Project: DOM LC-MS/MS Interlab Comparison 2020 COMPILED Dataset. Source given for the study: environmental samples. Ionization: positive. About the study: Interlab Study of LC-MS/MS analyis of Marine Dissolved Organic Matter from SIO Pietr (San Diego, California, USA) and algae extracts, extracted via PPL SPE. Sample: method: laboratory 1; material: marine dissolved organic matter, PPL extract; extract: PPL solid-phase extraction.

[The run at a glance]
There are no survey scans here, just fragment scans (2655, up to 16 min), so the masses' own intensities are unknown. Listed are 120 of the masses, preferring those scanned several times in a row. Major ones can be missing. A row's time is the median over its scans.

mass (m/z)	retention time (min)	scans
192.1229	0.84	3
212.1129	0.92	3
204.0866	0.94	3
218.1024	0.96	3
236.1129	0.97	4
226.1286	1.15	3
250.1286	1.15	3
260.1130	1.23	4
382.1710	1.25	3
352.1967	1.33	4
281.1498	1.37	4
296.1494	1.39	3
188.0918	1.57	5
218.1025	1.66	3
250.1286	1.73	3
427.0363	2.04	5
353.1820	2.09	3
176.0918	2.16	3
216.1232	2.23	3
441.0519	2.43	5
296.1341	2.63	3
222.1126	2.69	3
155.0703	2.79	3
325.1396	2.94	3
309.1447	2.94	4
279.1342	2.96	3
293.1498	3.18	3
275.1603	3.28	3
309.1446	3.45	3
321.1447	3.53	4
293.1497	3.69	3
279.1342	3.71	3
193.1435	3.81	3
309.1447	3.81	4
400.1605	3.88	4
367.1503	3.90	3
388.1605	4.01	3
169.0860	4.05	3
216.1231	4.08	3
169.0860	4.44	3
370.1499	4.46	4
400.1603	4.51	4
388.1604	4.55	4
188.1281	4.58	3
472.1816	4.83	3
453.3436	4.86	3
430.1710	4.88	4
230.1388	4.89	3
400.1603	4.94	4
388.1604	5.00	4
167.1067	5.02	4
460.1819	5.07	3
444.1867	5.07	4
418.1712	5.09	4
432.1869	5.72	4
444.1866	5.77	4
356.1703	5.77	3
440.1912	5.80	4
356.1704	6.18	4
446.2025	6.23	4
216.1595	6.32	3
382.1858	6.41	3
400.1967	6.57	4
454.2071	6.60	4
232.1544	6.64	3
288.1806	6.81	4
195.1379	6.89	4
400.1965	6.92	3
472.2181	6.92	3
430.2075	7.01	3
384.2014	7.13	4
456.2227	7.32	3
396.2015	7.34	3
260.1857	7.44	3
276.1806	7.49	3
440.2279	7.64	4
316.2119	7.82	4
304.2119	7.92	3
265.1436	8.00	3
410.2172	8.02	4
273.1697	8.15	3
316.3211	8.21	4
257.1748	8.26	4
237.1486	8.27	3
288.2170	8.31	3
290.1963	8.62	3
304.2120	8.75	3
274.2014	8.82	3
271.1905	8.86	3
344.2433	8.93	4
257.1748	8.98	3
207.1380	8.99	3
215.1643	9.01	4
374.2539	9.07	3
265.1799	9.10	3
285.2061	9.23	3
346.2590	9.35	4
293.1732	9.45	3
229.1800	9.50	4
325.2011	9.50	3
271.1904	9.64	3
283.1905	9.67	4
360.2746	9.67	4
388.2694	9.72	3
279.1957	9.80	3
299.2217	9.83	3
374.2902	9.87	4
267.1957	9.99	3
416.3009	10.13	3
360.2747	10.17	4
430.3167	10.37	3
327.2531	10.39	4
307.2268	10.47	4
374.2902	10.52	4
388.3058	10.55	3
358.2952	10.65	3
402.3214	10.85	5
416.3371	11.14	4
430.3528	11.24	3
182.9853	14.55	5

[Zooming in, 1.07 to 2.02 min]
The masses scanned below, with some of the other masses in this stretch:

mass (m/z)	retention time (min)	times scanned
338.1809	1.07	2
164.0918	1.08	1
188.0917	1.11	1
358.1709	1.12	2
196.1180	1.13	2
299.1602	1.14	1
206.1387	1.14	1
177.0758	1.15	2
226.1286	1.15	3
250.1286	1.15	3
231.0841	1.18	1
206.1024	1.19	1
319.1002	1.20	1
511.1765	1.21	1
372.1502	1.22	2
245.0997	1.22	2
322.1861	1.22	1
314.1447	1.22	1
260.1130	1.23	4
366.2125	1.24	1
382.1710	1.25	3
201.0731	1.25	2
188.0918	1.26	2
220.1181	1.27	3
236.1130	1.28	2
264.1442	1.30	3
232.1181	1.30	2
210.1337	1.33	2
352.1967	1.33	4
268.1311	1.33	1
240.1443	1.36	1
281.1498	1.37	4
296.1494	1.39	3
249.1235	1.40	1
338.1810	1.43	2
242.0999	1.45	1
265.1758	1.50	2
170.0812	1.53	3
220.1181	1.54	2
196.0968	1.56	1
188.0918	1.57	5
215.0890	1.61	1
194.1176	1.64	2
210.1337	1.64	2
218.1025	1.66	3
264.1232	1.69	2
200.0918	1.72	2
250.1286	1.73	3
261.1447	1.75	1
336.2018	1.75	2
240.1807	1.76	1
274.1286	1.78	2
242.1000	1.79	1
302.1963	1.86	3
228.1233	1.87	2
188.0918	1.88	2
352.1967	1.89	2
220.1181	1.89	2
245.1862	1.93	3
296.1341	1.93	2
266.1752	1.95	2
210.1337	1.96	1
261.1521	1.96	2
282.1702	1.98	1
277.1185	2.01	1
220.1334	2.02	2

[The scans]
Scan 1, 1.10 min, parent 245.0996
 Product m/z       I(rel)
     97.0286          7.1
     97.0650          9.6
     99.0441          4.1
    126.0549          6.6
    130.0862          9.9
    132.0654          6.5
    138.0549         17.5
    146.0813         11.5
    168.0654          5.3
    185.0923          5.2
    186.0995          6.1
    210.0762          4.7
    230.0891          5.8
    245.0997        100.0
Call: Fragments with one fitting formula: 168.0654 C8H10NO3+, 138.0549 C7H8NO2+, 126.0549 C6H8NO2+.

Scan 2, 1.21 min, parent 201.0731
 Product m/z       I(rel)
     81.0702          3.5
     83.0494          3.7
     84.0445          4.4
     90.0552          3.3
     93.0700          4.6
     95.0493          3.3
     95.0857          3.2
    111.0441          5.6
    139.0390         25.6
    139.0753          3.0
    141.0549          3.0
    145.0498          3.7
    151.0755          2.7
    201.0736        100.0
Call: C7H14NaO5+; most likely C7H14O5 as [M+Na]+. No structure assigned.

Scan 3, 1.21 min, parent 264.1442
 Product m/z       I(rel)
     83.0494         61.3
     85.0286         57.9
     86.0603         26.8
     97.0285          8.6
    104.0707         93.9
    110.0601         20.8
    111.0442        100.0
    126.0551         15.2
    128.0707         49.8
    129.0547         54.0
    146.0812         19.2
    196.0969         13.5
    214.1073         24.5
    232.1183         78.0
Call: C11H22NO6+; most likely C11H21NO6 as [M+H]+. No structure assigned.
Peak formulas, by exact mass: 83.0494 = C5H7O+ (loss of C6H15NO5) | 85.0286 = C4H5O2+ (loss of C7H17NO4) | 86.0603 = C4H8NO+ (loss of C7H14O5) | 97.0285 = C5H5O2+ | 104.0707 = C4H10NO2+ (loss of C7H12O4) | 110.0601 = C6H8NO+ | 111.0442 = C6H7O2+ | 126.0551 = C6H8NO2+ | 128.0707 = C6H10NO2+ (loss of C5H12O4) | 129.0547 = C6H9O3+ (loss of C5H13NO3) | 146.0812 = C6H12NO3+ (loss of C5H10O3) | 196.0969 = C10H14NO3+ | 214.1073 = C10H16NO4+ | 232.1183 = C10H18NO5+ (loss of CH4O)

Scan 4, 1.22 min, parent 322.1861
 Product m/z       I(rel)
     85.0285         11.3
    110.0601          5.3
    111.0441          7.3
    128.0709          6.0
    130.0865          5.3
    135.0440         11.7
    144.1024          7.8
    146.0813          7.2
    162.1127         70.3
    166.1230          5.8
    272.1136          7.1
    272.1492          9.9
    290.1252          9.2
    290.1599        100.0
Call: Ion formula probably C14H28NO7+.
Peak formulas, by exact mass: 85.0285 = C4H5O2+ | 110.0601 = C6H8NO+ | 111.0441 = C6H7O2+ | 128.0709 = C6H10NO2+ (loss of C8H18O5) | 130.0865 = C6H12NO2+ (loss of C8H16O5) | 135.0440 = C8H7O2+ | 144.1024 = C7H14NO2+ (loss of C7H14O5) | 146.0813 = C6H12NO3+ (loss of C8H16O4) | 162.1127 = C7H16NO3+ (loss of C7H12O4) | 166.1230 = C10H16NO+ | 272.1492 = C13H22NO5+ | 290.1599 = C13H24NO6+ (loss of CH4O)

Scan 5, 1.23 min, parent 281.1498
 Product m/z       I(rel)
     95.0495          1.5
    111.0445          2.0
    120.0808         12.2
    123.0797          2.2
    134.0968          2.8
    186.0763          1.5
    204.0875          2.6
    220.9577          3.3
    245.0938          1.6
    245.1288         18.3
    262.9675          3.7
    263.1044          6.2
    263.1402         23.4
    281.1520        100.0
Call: Neutral losses: H2O to 263.1402, 2 H2O to 245.1288. Formula candidates: C14H21N2O4+, score 0.79. If right, neutral C14H20N2O4, [M+H]+. Under C14H21N2O4+: assigned ions: 263.1402 C14H19N2O3+, 245.1288 C14H17N2O2+, 186.0763 C8H12NO4+, 134.0968 C9H12N+, 123.0797 C8H11O+, 120.0808 C8H10N+, 111.0445 C6H7O2+, 95.0495 C6H7O+.

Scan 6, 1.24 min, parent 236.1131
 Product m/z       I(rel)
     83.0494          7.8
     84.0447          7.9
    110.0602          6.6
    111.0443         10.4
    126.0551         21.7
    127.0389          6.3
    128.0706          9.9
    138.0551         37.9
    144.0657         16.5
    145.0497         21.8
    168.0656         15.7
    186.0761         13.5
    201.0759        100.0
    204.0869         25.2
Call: C9H18NO6+; most likely C9H17NO6 as [M+H]+. No structure assigned.
Peak formulas, by exact mass: 83.0494 = C5H7O+ (loss of C4H11NO5) | 84.0447 = C4H6NO+ (loss of C5H12O5) | 110.0602 = C6H8NO+ | 111.0443 = C6H7O2+ | 126.0551 = C6H8NO2+ | 127.0389 = C6H7O3+ | 128.0706 = C6H10NO2+ (loss of C3H8O4) | 138.0551 = C7H8NO2+ | 144.0657 = C6H10NO3+ (loss of C3H8O3) | 145.0497 = C6H9O4+ (loss of C3H9NO2) | 168.0656 = C8H10NO3+ | 186.0761 = C8H12NO4+ | 201.0759 = C9H13O5+ (loss of H2O + NH3) | 204.0869 = C8H14NO5+ (loss of CH4O)

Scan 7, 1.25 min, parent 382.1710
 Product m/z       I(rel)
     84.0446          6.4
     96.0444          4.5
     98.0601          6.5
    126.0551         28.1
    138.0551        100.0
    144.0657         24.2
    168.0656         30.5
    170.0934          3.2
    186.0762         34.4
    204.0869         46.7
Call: C15H28NO10+; most likely C15H27NO10 as [M+H]+. No structure assigned. Class: Organooxygen compounds.
Peak formulas, by exact mass: 84.0446 = C4H6NO+ | 96.0444 = C5H6NO+ | 98.0601 = C5H8NO+ | 126.0551 = C6H8NO2+ | 138.0551 = C7H8NO2+ | 144.0657 = C6H10NO3+ | 168.0656 = C8H10NO3+ | 186.0762 = C8H12NO4+ (loss of C7H16O6) | 204.0869 = C8H14NO5+ (loss of C7H14O5)

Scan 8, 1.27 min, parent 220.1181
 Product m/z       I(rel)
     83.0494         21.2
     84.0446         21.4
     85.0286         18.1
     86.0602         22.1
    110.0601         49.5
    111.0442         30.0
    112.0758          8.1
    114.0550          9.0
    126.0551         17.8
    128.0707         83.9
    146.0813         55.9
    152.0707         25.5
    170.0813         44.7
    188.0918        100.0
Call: C9H18NO5+; most likely C9H17NO5 as [M+H]+. No structure assigned.
Peak formulas, by exact mass: 83.0494 = C5H7O+ (loss of C4H11NO4) | 84.0446 = C4H6NO+ (loss of C5H12O4) | 85.0286 = C4H5O2+ (loss of C5H13NO3) | 86.0602 = C4H8NO+ (loss of C5H10O4) | 110.0601 = C6H8NO+ | 111.0442 = C6H7O2+ | 112.0758 = C6H10NO+ (loss of C3H8O4) | 114.0550 = C5H8NO2+ (loss of C4H10O3) | 126.0551 = C6H8NO2+ | 128.0707 = C6H10NO2+ (loss of C3H8O3) | 146.0813 = C6H12NO3+ (loss of C3H6O2) | 152.0707 = C8H10NO2+ | 170.0813 = C8H12NO3+ | 188.0918 = C8H14NO4+ (loss of CH4O)

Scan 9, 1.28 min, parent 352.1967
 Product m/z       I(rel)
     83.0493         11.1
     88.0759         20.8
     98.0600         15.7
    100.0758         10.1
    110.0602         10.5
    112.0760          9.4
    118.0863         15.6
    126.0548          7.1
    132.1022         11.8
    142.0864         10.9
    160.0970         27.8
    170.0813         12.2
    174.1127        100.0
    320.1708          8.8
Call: The ion is C15H30NO8+. Class: Organooxygen compounds.
Peak formulas, by exact mass: 83.0493 = C5H7O+ | 88.0759 = C4H10NO+ | 98.0600 = C5H8NO+ | 100.0758 = C5H10NO+ | 110.0602 = C6H8NO+ | 112.0760 = C6H10NO+ | 118.0863 = C5H12NO2+ | 126.0548 = C6H8NO2+ | 132.1022 = C6H14NO2+ | 142.0864 = C7H12NO2+ | 160.0970 = C7H14NO3+ (loss of C8H16O5) | 170.0813 = C8H12NO3+ | 174.1127 = C8H16NO3+ (loss of C7H14O5) | 320.1708 = C14H26NO7+ (loss of CH4O)

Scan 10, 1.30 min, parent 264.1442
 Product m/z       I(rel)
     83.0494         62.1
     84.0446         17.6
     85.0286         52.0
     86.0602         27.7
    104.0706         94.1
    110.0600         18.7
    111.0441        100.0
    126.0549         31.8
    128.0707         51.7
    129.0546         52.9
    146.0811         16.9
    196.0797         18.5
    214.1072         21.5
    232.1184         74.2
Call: C11H22NO6+; most likely C11H21NO6 as [M+H]+. No structure assigned.
Peak formulas, by exact mass: 83.0494 = C5H7O+ (loss of C6H15NO5) | 84.0446 = C4H6NO+ (loss of C7H16O5) | 85.0286 = C4H5O2+ (loss of C7H17NO4) | 86.0602 = C4H8NO+ (loss of C7H14O5) | 104.0706 = C4H10NO2+ (loss of C7H12O4) | 110.0600 = C6H8NO+ | 111.0441 = C6H7O2+ | 126.0549 = C6H8NO2+ | 128.0707 = C6H10NO2+ (loss of C5H12O4) | 129.0546 = C6H9O3+ (loss of C5H13NO3) | 146.0811 = C6H12NO3+ (loss of C5H10O3) | 214.1072 = C10H16NO4+ | 232.1184 = C10H18NO5+ (loss of CH4O)

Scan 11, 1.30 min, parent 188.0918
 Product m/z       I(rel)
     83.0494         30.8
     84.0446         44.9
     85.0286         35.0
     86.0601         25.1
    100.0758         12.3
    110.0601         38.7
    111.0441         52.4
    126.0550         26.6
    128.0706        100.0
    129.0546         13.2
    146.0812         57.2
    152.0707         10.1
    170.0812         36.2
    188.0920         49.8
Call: The ion is C8H14NO4+. Possibly formed in the source.
Peak formulas, by exact mass: 83.0494 = C5H7O+ (loss of C3H7NO3) | 84.0446 = C4H6NO+ (loss of C4H8O3) | 85.0286 = C4H5O2+ (loss of C4H9NO2) | 86.0601 = C4H8NO+ (loss of C4H6O3) | 100.0758 = C5H10NO+ (loss of C3H4O3) | 110.0601 = C6H8NO+ (loss of C2H6O3) | 111.0441 = C6H7O2+ (loss of C2H7NO2) | 126.0550 = C6H8NO2+ (loss of C2H6O2) | 128.0706 = C6H10NO2+ (loss of C2H4O2) | 129.0546 = C6H9O3+ (loss of C2H5NO) | 146.0812 = C6H12NO3+ (loss of C2H2O) | 152.0707 = C8H10NO2+ (loss of 2 H2O) | 170.0812 = C8H12NO3+ (loss of H2O) | 188.0920 = C8H14NO4+ (precursor)

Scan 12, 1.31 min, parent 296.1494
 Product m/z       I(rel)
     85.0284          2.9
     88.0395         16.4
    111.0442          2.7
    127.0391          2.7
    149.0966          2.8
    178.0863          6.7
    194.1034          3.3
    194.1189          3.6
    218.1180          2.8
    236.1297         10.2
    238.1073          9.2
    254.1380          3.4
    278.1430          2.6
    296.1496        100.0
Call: The ion is C15H22NO5+.
Peak formulas, by exact mass: 85.0284 = C4H5O2+ | 88.0395 = C3H6NO2+ | 111.0442 = C6H7O2+ (loss of C9H15NO3) | 127.0391 = C6H7O3+ (loss of C9H15NO2) | 149.0966 = C10H13O+ (loss of C5H9NO4) | 178.0863 = C10H12NO2+ (loss of C5H10O3) | 194.1034 = C7H16NO5+ (loss of C8H6) | 218.1180 = C13H16NO2+ (loss of C2H6O3) | 238.1073 = C12H16NO4+ (loss of C3H6O) | 254.1380 = C13H20NO4+ (loss of C2H2O) | 296.1496 = C15H22NO5+ (precursor)

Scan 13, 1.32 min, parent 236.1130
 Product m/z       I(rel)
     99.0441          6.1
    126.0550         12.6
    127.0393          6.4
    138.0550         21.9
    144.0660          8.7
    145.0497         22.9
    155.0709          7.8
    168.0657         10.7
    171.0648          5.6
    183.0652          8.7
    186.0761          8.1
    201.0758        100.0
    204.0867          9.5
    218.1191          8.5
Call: The ion is C9H18NO6+.
Peak formulas, by exact mass: 99.0441 = C5H7O2+ (loss of C4H11NO4) | 127.0393 = C6H7O3+ | 145.0497 = C6H9O4+ (loss of C3H9NO2) | 155.0709 = C8H11O3+ | 168.0657 = C8H10NO3+ | 171.0648 = C8H11O4+ | 183.0652 = C9H11O4+ (loss of 2 H2O + NH3) | 186.0761 = C8H12NO4+ | 201.0758 = C9H13O5+ (loss of H2O + NH3) | 204.0867 = C8H14NO5+ (loss of CH4O)

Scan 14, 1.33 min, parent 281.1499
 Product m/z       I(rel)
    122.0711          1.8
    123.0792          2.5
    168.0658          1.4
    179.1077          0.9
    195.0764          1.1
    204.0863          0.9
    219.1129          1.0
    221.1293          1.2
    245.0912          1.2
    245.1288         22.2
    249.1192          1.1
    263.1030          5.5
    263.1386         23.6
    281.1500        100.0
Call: The ion is C14H21N2O4+.
Peak formulas, by exact mass: 168.0658 = C8H10NO3+ (loss of C6H11NO) | 195.0764 = C9H11N2O3+ (loss of C5H10O) | 219.1129 = C12H15N2O2+ (loss of C2H6O2) | 221.1293 = C12H17N2O2+ (loss of C2H4O2) | 245.1288 = C14H17N2O2+ (loss of 2 H2O) | 263.1386 = C14H19N2O3+ (loss of H2O) | 281.1500 = C14H21N2O4+ (precursor)

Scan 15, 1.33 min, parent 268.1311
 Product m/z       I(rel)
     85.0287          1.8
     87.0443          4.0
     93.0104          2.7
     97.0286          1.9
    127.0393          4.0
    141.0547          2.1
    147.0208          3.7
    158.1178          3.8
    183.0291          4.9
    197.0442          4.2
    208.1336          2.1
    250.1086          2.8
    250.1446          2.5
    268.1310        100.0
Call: Fragments with one fitting formula: 158.1178 C8H16NO2+, 141.0547 C7H9O3+, 127.0393 C6H7O3+, 97.0286 C5H5O2+, 87.0443 C4H7O2+, 85.0287 C4H5O2+.

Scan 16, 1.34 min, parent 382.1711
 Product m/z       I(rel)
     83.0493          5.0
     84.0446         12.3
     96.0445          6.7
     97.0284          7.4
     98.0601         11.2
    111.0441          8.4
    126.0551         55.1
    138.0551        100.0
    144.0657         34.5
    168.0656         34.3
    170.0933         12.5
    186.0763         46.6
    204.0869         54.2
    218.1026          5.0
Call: C15H28NO10+; most likely C15H27NO10 as [M+H]+. No structure assigned. Class: Organooxygen compounds.
Peak formulas, by exact mass: 83.0493 = C5H7O+ | 84.0446 = C4H6NO+ | 96.0445 = C5H6NO+ | 97.0284 = C5H5O2+ | 98.0601 = C5H8NO+ | 111.0441 = C6H7O2+ | 126.0551 = C6H8NO2+ | 138.0551 = C7H8NO2+ | 144.0657 = C6H10NO3+ | 168.0656 = C8H10NO3+ | 186.0763 = C8H12NO4+ (loss of C7H16O6) | 204.0869 = C8H14NO5+ (loss of C7H14O5) | 218.1026 = C9H16NO5+ (loss of C6H12O5)

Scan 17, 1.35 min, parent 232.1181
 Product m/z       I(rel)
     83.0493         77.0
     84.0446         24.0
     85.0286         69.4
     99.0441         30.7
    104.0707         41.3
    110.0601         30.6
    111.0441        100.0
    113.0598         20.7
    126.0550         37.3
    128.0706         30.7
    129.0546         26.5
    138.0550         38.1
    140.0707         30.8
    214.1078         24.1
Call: The ion is C10H18NO5+.
Peak formulas, by exact mass: 83.0493 = C5H7O+ (loss of C5H11NO4) | 84.0446 = C4H6NO+ (loss of C6H12O4) | 85.0286 = C4H5O2+ (loss of C6H13NO3) | 99.0441 = C5H7O2+ (loss of C5H11NO3) | 104.0707 = C4H10NO2+ (loss of C6H8O3) | 110.0601 = C6H8NO+ (loss of C4H10O4) | 111.0441 = C6H7O2+ (loss of C4H11NO3) | 113.0598 = C6H9O2+ (loss of C4H9NO3) | 126.0550 = C6H8NO2+ (loss of C4H10O3) | 128.0706 = C6H10NO2+ (loss of C4H8O3) | 129.0546 = C6H9O3+ (loss of C4H9NO2) | 138.0550 = C7H8NO2+ | 140.0707 = C7H10NO2+ (loss of C3H8O3) | 214.1078 = C10H16NO4+ (loss of H2O)

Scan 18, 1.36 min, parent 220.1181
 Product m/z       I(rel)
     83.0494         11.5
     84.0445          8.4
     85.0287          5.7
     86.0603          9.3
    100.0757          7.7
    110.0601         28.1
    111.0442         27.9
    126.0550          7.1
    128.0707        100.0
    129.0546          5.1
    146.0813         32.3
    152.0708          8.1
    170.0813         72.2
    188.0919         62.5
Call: C9H18NO5+; most likely C9H17NO5 as [M+H]+. No structure assigned.
Peak formulas, by exact mass: 83.0494 = C5H7O+ (loss of C4H11NO4) | 84.0445 = C4H6NO+ (loss of C5H12O4) | 85.0287 = C4H5O2+ (loss of C5H13NO3) | 86.0603 = C4H8NO+ (loss of C5H10O4) | 100.0757 = C5H10NO+ (loss of C4H8O4) | 110.0601 = C6H8NO+ | 111.0442 = C6H7O2+ | 126.0550 = C6H8NO2+ | 128.0707 = C6H10NO2+ (loss of C3H8O3) | 129.0546 = C6H9O3+ (loss of C3H9NO2) | 146.0813 = C6H12NO3+ (loss of C3H6O2) | 152.0708 = C8H10NO2+ | 170.0813 = C8H12NO3+ | 188.0919 = C8H14NO4+ (loss of CH4O)

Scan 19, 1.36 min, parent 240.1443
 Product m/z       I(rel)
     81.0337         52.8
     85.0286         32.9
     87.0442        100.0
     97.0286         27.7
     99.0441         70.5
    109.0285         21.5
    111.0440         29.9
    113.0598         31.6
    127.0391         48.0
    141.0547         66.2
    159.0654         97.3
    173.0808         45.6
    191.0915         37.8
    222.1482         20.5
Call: C9H22NO6+; most likely C9H18O6 as [M+NH4]+. No structure assigned.
Peak formulas, by exact mass: 81.0337 = C5H5O+ | 85.0286 = C4H5O2+ | 87.0442 = C4H7O2+ | 97.0286 = C5H5O2+ | 99.0441 = C5H7O2+ | 109.0285 = C6H5O2+ | 111.0440 = C6H7O2+ | 113.0598 = C6H9O2+ | 127.0391 = C6H7O3+ | 141.0547 = C7H9O3+ | 159.0654 = C7H11O4+ | 173.0808 = C8H13O4+ | 191.0915 = C8H15O5+

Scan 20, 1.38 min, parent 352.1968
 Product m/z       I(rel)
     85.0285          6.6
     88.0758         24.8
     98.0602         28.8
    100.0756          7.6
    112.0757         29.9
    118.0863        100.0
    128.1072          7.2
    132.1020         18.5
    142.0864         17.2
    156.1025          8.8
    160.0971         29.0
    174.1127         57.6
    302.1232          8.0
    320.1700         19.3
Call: C15H30NO8+; most likely C15H29NO8 as [M+H]+. No structure assigned. Class: Organooxygen compounds.
Peak formulas, by exact mass: 85.0285 = C4H5O2+ | 88.0758 = C4H10NO+ | 98.0602 = C5H8NO+ | 100.0756 = C5H10NO+ | 112.0757 = C6H10NO+ | 118.0863 = C5H12NO2+ | 128.1072 = C7H14NO+ | 132.1020 = C6H14NO2+ | 142.0864 = C7H12NO2+ | 156.1025 = C8H14NO2+ (loss of C7H16O6) | 160.0971 = C7H14NO3+ (loss of C8H16O5) | 174.1127 = C8H16NO3+ (loss of C7H14O5) | 320.1700 = C14H26NO7+ (loss of CH4O)

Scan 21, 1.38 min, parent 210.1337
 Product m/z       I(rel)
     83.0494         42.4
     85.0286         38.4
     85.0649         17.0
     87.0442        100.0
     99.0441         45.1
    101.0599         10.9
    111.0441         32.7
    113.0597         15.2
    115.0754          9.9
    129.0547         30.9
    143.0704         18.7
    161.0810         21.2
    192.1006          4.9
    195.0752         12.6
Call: C8H20NO5+; most likely C8H16O5 as [M+NH4]+. No structure assigned. Class: Organooxygen compounds.
Peak formulas, by exact mass: 83.0494 = C5H7O+ | 85.0286 = C4H5O2+ | 85.0649 = C5H9O+ | 87.0442 = C4H7O2+ | 99.0441 = C5H7O2+ | 101.0599 = C5H9O2+ | 111.0441 = C6H7O2+ | 113.0597 = C6H9O2+ | 115.0754 = C6H11O2+ | 129.0547 = C6H9O3+ | 143.0704 = C7H11O3+ | 161.0810 = C7H13O4+

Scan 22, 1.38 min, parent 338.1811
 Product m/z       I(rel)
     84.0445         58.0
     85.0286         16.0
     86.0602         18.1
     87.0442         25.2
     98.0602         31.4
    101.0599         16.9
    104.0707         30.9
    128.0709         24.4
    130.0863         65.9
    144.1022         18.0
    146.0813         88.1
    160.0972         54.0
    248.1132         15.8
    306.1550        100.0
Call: The ion is C14H28NO8+.
Peak formulas, by exact mass: 84.0445 = C4H6NO+ | 85.0286 = C4H5O2+ | 86.0602 = C4H8NO+ | 87.0442 = C4H7O2+ | 98.0602 = C5H8NO+ | 101.0599 = C5H9O2+ | 104.0707 = C4H10NO2+ | 128.0709 = C6H10NO2+ | 130.0863 = C6H12NO2+ | 144.1022 = C7H14NO2+ (loss of C7H14O6) | 146.0813 = C6H12NO3+ (loss of C8H16O5) | 160.0972 = C7H14NO3+ (loss of C7H14O5) | 248.1132 = C10H18NO6+ (loss of C4H10O2) | 306.1550 = C13H24NO7+ (loss of CH4O)

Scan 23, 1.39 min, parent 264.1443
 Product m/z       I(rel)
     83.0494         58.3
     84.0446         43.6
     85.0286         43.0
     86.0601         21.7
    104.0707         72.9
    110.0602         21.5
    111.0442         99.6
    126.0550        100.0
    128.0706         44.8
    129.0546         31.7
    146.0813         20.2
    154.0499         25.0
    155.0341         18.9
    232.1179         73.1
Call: C11H22NO6+; most likely C11H21NO6 as [M+H]+. No structure assigned. Class: Organooxygen compounds.
Peak formulas, by exact mass: 83.0494 = C5H7O+ (loss of C6H15NO5) | 84.0446 = C4H6NO+ (loss of C7H16O5) | 85.0286 = C4H5O2+ (loss of C7H17NO4) | 86.0601 = C4H8NO+ (loss of C7H14O5) | 104.0707 = C4H10NO2+ (loss of C7H12O4) | 110.0602 = C6H8NO+ | 111.0442 = C6H7O2+ | 126.0550 = C6H8NO2+ | 128.0706 = C6H10NO2+ (loss of C5H12O4) | 129.0546 = C6H9O3+ (loss of C5H13NO3) | 146.0813 = C6H12NO3+ (loss of C5H10O3) | 232.1179 = C10H18NO5+ (loss of CH4O)

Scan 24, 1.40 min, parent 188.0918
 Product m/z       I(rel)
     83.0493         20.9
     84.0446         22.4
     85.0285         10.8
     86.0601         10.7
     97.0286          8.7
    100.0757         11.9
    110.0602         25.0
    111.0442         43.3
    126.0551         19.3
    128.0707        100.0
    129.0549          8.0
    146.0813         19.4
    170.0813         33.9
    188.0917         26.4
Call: The ion is C8H14NO4+. Possibly formed in the source.
Peak formulas, by exact mass: 83.0493 = C5H7O+ (loss of C3H7NO3) | 84.0446 = C4H6NO+ (loss of C4H8O3) | 85.0285 = C4H5O2+ (loss of C4H9NO2) | 86.0601 = C4H8NO+ (loss of C4H6O3) | 97.0286 = C5H5O2+ (loss of C3H9NO2) | 100.0757 = C5H10NO+ (loss of C3H4O3) | 110.0602 = C6H8NO+ (loss of C2H6O3) | 111.0442 = C6H7O2+ (loss of C2H7NO2) | 126.0551 = C6H8NO2+ (loss of C2H6O2) | 128.0707 = C6H10NO2+ (loss of C2H4O2) | 129.0549 = C6H9O3+ (loss of C2H5NO) | 146.0813 = C6H12NO3+ (loss of C2H2O) | 170.0813 = C8H12NO3+ (loss of H2O) | 188.0917 = C8H14NO4+ (precursor)

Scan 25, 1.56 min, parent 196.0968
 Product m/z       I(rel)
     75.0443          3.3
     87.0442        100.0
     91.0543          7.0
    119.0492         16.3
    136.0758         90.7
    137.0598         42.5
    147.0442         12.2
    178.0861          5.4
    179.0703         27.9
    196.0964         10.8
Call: Tentatively Tyrosine methyl ester, COC(=O)C(N)Cc1ccc(O)cc1 (C10H13NO3, [M+H]+).
Peak formulas, by exact mass: 87.0442 = C4H7O2+ (loss of C6H7NO) | 91.0543 = C7H7+ (loss of C3H7NO3) | 119.0492 = C8H7O+ (loss of C2H7NO2) | 136.0758 = C8H10NO+ (loss of C2H4O2) | 137.0598 = C8H9O2+ (loss of C2H5NO) | 147.0442 = C9H7O2+ | 178.0861 = C10H12NO2+ (loss of H2O) | 179.0703 = C10H11O3+ (loss of NH3) | 196.0964 = C10H14NO3+ (precursor)
Possible structures for C10H13NO3 [M+H]+ (probability): Tyrosine methyl ester, COC(=O)C(N)Cc1ccc(O)cc1 (54%) | methyl 2-amino-3-(2-hydroxyphenyl)propanoate, COC(=O)C(N)Cc1ccccc1O (3%) | not listed (43%)

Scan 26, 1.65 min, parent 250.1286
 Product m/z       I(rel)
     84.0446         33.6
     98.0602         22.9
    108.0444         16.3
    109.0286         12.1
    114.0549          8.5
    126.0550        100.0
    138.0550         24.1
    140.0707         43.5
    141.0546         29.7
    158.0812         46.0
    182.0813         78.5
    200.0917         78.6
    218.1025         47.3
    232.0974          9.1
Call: C10H20NO6+; most likely C10H19NO6 as [M+H]+. No structure assigned. Class: Organooxygen compounds.
Peak formulas, by exact mass: 84.0446 = C4H6NO+ (loss of C6H14O5) | 98.0602 = C5H8NO+ (loss of C5H12O5) | 108.0444 = C6H6NO+ | 109.0286 = C6H5O2+ | 114.0549 = C5H8NO2+ (loss of C5H12O4) | 126.0550 = C6H8NO2+ | 138.0550 = C7H8NO2+ | 140.0707 = C7H10NO2+ | 141.0546 = C7H9O3+ | 158.0812 = C7H12NO3+ (loss of C3H8O3) | 182.0813 = C9H12NO3+ | 200.0917 = C9H14NO4+ | 218.1025 = C9H16NO5+ (loss of CH4O)

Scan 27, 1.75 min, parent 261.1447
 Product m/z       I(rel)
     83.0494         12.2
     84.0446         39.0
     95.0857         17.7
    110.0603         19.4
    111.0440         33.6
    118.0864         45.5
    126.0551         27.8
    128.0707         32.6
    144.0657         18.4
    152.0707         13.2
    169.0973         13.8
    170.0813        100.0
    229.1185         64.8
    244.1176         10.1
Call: The ion is C11H21N2O5+.
Peak formulas, by exact mass: 83.0494 = C5H7O+ (loss of C6H14N2O4) | 84.0446 = C4H6NO+ (loss of C7H15NO4) | 95.0857 = C7H11+ (loss of C4H10N2O5) | 110.0603 = C6H8NO+ (loss of C5H13NO4) | 111.0440 = C6H7O2+ (loss of C5H14N2O3) | 118.0864 = C5H12NO2+ (loss of C6H9NO3) | 126.0551 = C6H8NO2+ (loss of C5H13NO3) | 128.0707 = C6H10NO2+ (loss of C5H11NO3) | 144.0657 = C6H10NO3+ (loss of C5H11NO2) | 152.0707 = C8H10NO2+ | 169.0973 = C8H13N2O2+ (loss of C3H8O3) | 170.0813 = C8H12NO3+ (loss of C3H9NO2) | 229.1185 = C10H17N2O4+ (loss of CH4O) | 244.1176 = C11H18NO5+ (loss of NH3)

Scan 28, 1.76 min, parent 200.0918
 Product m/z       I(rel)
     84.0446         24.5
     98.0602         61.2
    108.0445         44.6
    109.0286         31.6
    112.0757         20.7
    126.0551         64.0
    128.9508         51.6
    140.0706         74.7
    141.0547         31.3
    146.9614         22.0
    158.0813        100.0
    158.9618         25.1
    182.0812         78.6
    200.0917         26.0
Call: The ion is C9H14NO4+.
Peak formulas, by exact mass: 84.0446 = C4H6NO+ (loss of C5H8O3) | 98.0602 = C5H8NO+ (loss of C4H6O3) | 108.0445 = C6H6NO+ (loss of C3H8O3) | 109.0286 = C6H5O2+ (loss of C3H9NO2) | 112.0757 = C6H10NO+ (loss of C3H4O3) | 126.0551 = C6H8NO2+ (loss of C3H6O2) | 140.0706 = C7H10NO2+ (loss of C2H4O2) | 141.0547 = C7H9O3+ (loss of C2H5NO) | 158.0813 = C7H12NO3+ (loss of C2H2O) | 182.0812 = C9H12NO3+ (loss of H2O) | 200.0917 = C9H14NO4+ (precursor)

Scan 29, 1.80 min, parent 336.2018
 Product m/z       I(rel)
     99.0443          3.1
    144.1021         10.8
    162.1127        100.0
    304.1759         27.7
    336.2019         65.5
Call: Ion formula probably C15H30NO7+.
Peak formulas, by exact mass: 144.1021 = C7H14NO2+ (loss of C8H16O5) | 162.1127 = C7H16NO3+ (loss of C8H14O4) | 304.1759 = C14H26NO6+ (loss of CH4O) | 336.2019 = C15H30NO7+ (precursor)

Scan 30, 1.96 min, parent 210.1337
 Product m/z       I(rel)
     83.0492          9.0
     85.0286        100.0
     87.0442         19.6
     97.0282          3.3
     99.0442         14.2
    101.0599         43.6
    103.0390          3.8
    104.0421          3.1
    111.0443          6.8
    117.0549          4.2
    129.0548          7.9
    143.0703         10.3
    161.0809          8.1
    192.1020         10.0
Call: C8H20NO5+; most likely C8H16O5 as [M+NH4]+. No structure assigned.
Peak formulas, by exact mass: 83.0492 = C5H7O+ | 85.0286 = C4H5O2+ | 87.0442 = C4H7O2+ | 99.0442 = C5H7O2+ | 101.0599 = C5H9O2+ | 111.0443 = C6H7O2+ | 117.0549 = C5H9O3+ | 129.0548 = C6H9O3+ | 143.0703 = C7H11O3+ | 161.0809 = C7H13O4+

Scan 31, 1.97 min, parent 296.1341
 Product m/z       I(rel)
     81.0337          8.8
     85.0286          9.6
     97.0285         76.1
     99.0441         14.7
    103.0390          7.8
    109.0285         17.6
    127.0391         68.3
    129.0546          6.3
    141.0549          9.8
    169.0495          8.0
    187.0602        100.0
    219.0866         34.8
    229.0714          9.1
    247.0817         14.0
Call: C11H22NO8+; most likely C11H18O8 as [M+NH4]+. No structure assigned.
Peak formulas, by exact mass: 81.0337 = C5H5O+ | 85.0286 = C4H5O2+ | 97.0285 = C5H5O2+ | 99.0441 = C5H7O2+ (loss of C6H15NO6) | 103.0390 = C4H7O3+ (loss of C7H15NO5) | 109.0285 = C6H5O2+ | 127.0391 = C6H7O3+ | 129.0546 = C6H9O3+ (loss of C5H13NO5) | 141.0549 = C7H9O3+ | 169.0495 = C8H9O4+ | 187.0602 = C8H11O5+ | 219.0866 = C9H15O6+ (loss of C2H7NO2) | 229.0714 = C10H13O6+ | 247.0817 = C10H15O7+

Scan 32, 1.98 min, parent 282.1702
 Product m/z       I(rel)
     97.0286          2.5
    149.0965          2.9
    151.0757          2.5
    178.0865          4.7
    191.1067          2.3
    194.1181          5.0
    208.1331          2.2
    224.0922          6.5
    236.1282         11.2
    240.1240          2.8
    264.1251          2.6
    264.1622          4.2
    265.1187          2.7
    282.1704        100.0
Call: C15H24NO4+; most likely C15H23NO4 as [M+H]+. No structure assigned.
Peak formulas, by exact mass: 97.0286 = C5H5O2+ (loss of C10H19NO2) | 149.0965 = C10H13O+ (loss of C5H11NO3) | 151.0757 = C9H11O2+ (loss of C6H13NO2) | 178.0865 = C10H12NO2+ (loss of C5H12O2) | 191.1067 = C12H15O2+ (loss of C3H9NO2) | 194.1181 = C11H16NO2+ (loss of C4H8O2) | 208.1331 = C12H18NO2+ (loss of C3H6O2) | 224.0922 = C11H14NO4+ (loss of C4H10) | 236.1282 = C13H18NO3+ (loss of C2H6O) | 240.1240 = C12H18NO4+ (loss of C3H6) | 282.1704 = C15H24NO4+ (precursor)

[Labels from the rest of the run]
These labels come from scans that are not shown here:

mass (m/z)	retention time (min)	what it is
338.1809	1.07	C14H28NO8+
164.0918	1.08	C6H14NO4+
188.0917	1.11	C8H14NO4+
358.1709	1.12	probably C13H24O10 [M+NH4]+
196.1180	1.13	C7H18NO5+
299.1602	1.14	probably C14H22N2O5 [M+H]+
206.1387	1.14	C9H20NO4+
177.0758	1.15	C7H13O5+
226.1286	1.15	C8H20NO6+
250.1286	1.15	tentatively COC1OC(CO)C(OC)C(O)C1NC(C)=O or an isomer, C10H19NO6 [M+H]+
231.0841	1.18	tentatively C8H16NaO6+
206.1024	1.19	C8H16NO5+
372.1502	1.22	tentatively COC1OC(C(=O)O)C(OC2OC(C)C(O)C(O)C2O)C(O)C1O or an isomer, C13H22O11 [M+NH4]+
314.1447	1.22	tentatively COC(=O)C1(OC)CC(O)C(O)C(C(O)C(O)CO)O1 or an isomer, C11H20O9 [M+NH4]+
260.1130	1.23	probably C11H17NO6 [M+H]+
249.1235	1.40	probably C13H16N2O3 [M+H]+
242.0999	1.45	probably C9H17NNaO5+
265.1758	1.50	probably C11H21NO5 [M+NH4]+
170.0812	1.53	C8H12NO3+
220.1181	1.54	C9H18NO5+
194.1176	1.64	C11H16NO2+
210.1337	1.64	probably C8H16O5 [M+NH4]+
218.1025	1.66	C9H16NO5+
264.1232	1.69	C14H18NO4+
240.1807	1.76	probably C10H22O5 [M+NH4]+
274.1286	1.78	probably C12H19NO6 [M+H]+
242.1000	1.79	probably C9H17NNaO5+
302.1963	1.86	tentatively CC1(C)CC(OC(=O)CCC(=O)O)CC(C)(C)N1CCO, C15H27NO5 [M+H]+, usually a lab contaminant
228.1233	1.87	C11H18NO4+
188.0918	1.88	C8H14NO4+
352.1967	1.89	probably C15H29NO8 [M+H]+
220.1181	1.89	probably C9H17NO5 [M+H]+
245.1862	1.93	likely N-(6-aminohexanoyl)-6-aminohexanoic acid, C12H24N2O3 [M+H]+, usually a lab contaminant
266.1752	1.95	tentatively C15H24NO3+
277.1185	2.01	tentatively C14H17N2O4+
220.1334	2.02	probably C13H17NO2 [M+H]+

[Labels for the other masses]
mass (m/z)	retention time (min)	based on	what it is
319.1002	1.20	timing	probably [M+Na]+ of the molecule that gives 314.1447 (tentatively COC(=O)C1(OC)CC(O)C(O)C(C(O)C(O)CO)O1 or an isomer)
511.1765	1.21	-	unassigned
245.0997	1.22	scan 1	unassigned
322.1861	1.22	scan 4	tentatively C14H28NO7+
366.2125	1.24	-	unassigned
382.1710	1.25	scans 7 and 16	probably C15H27NO10 [M+H]+
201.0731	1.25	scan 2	probably C7H14O5 [M+Na]+
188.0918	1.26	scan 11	C8H14NO4+
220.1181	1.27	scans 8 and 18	probably C9H17NO5 [M+H]+
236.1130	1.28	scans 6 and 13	probably C9H17NO6 [M+H]+
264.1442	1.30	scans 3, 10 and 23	probably C11H21NO6 [M+H]+
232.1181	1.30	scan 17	C10H18NO5+
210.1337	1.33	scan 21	probably C8H16O5 [M+NH4]+
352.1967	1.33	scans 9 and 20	probably C15H29NO8 [M+H]+
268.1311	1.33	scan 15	unassigned
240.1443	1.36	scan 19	probably C9H18O6 [M+NH4]+
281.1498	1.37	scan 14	C14H21N2O4+
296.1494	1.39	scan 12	C15H22NO5+
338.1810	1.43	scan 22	C14H28NO8+
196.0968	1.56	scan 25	tentatively Tyrosine methyl ester, C10H13NO3 [M+H]+
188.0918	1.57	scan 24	C8H14NO4+
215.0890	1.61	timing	probably [M+Na]+ of the molecule that gives 210.1337 (C8H16O5)
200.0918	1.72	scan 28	C9H14NO4+
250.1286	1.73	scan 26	probably C10H19NO6 [M+H]+
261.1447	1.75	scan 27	C11H21N2O5+
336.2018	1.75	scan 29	tentatively C15H30NO7+
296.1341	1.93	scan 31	probably C11H18O8 [M+NH4]+
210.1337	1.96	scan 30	probably C8H16O5 [M+NH4]+
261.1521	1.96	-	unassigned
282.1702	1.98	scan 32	probably C15H23NO4 [M+H]+

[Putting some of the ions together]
- At 1.22 min, 2 masses probably come from one molecule, tentatively COC(=O)C1(OC)CC(O)C(O)C(C(O)C(O)CO)O1 or an isomer (C11H20O9): 314.1447 [M+NH4]+ and 319.1002 [M+Na]+.
- At 1.64 min, 2 masses probably come from one molecule, C8H16O5: 210.1337 [M+NH4]+ and 215.0890 [M+Na]+.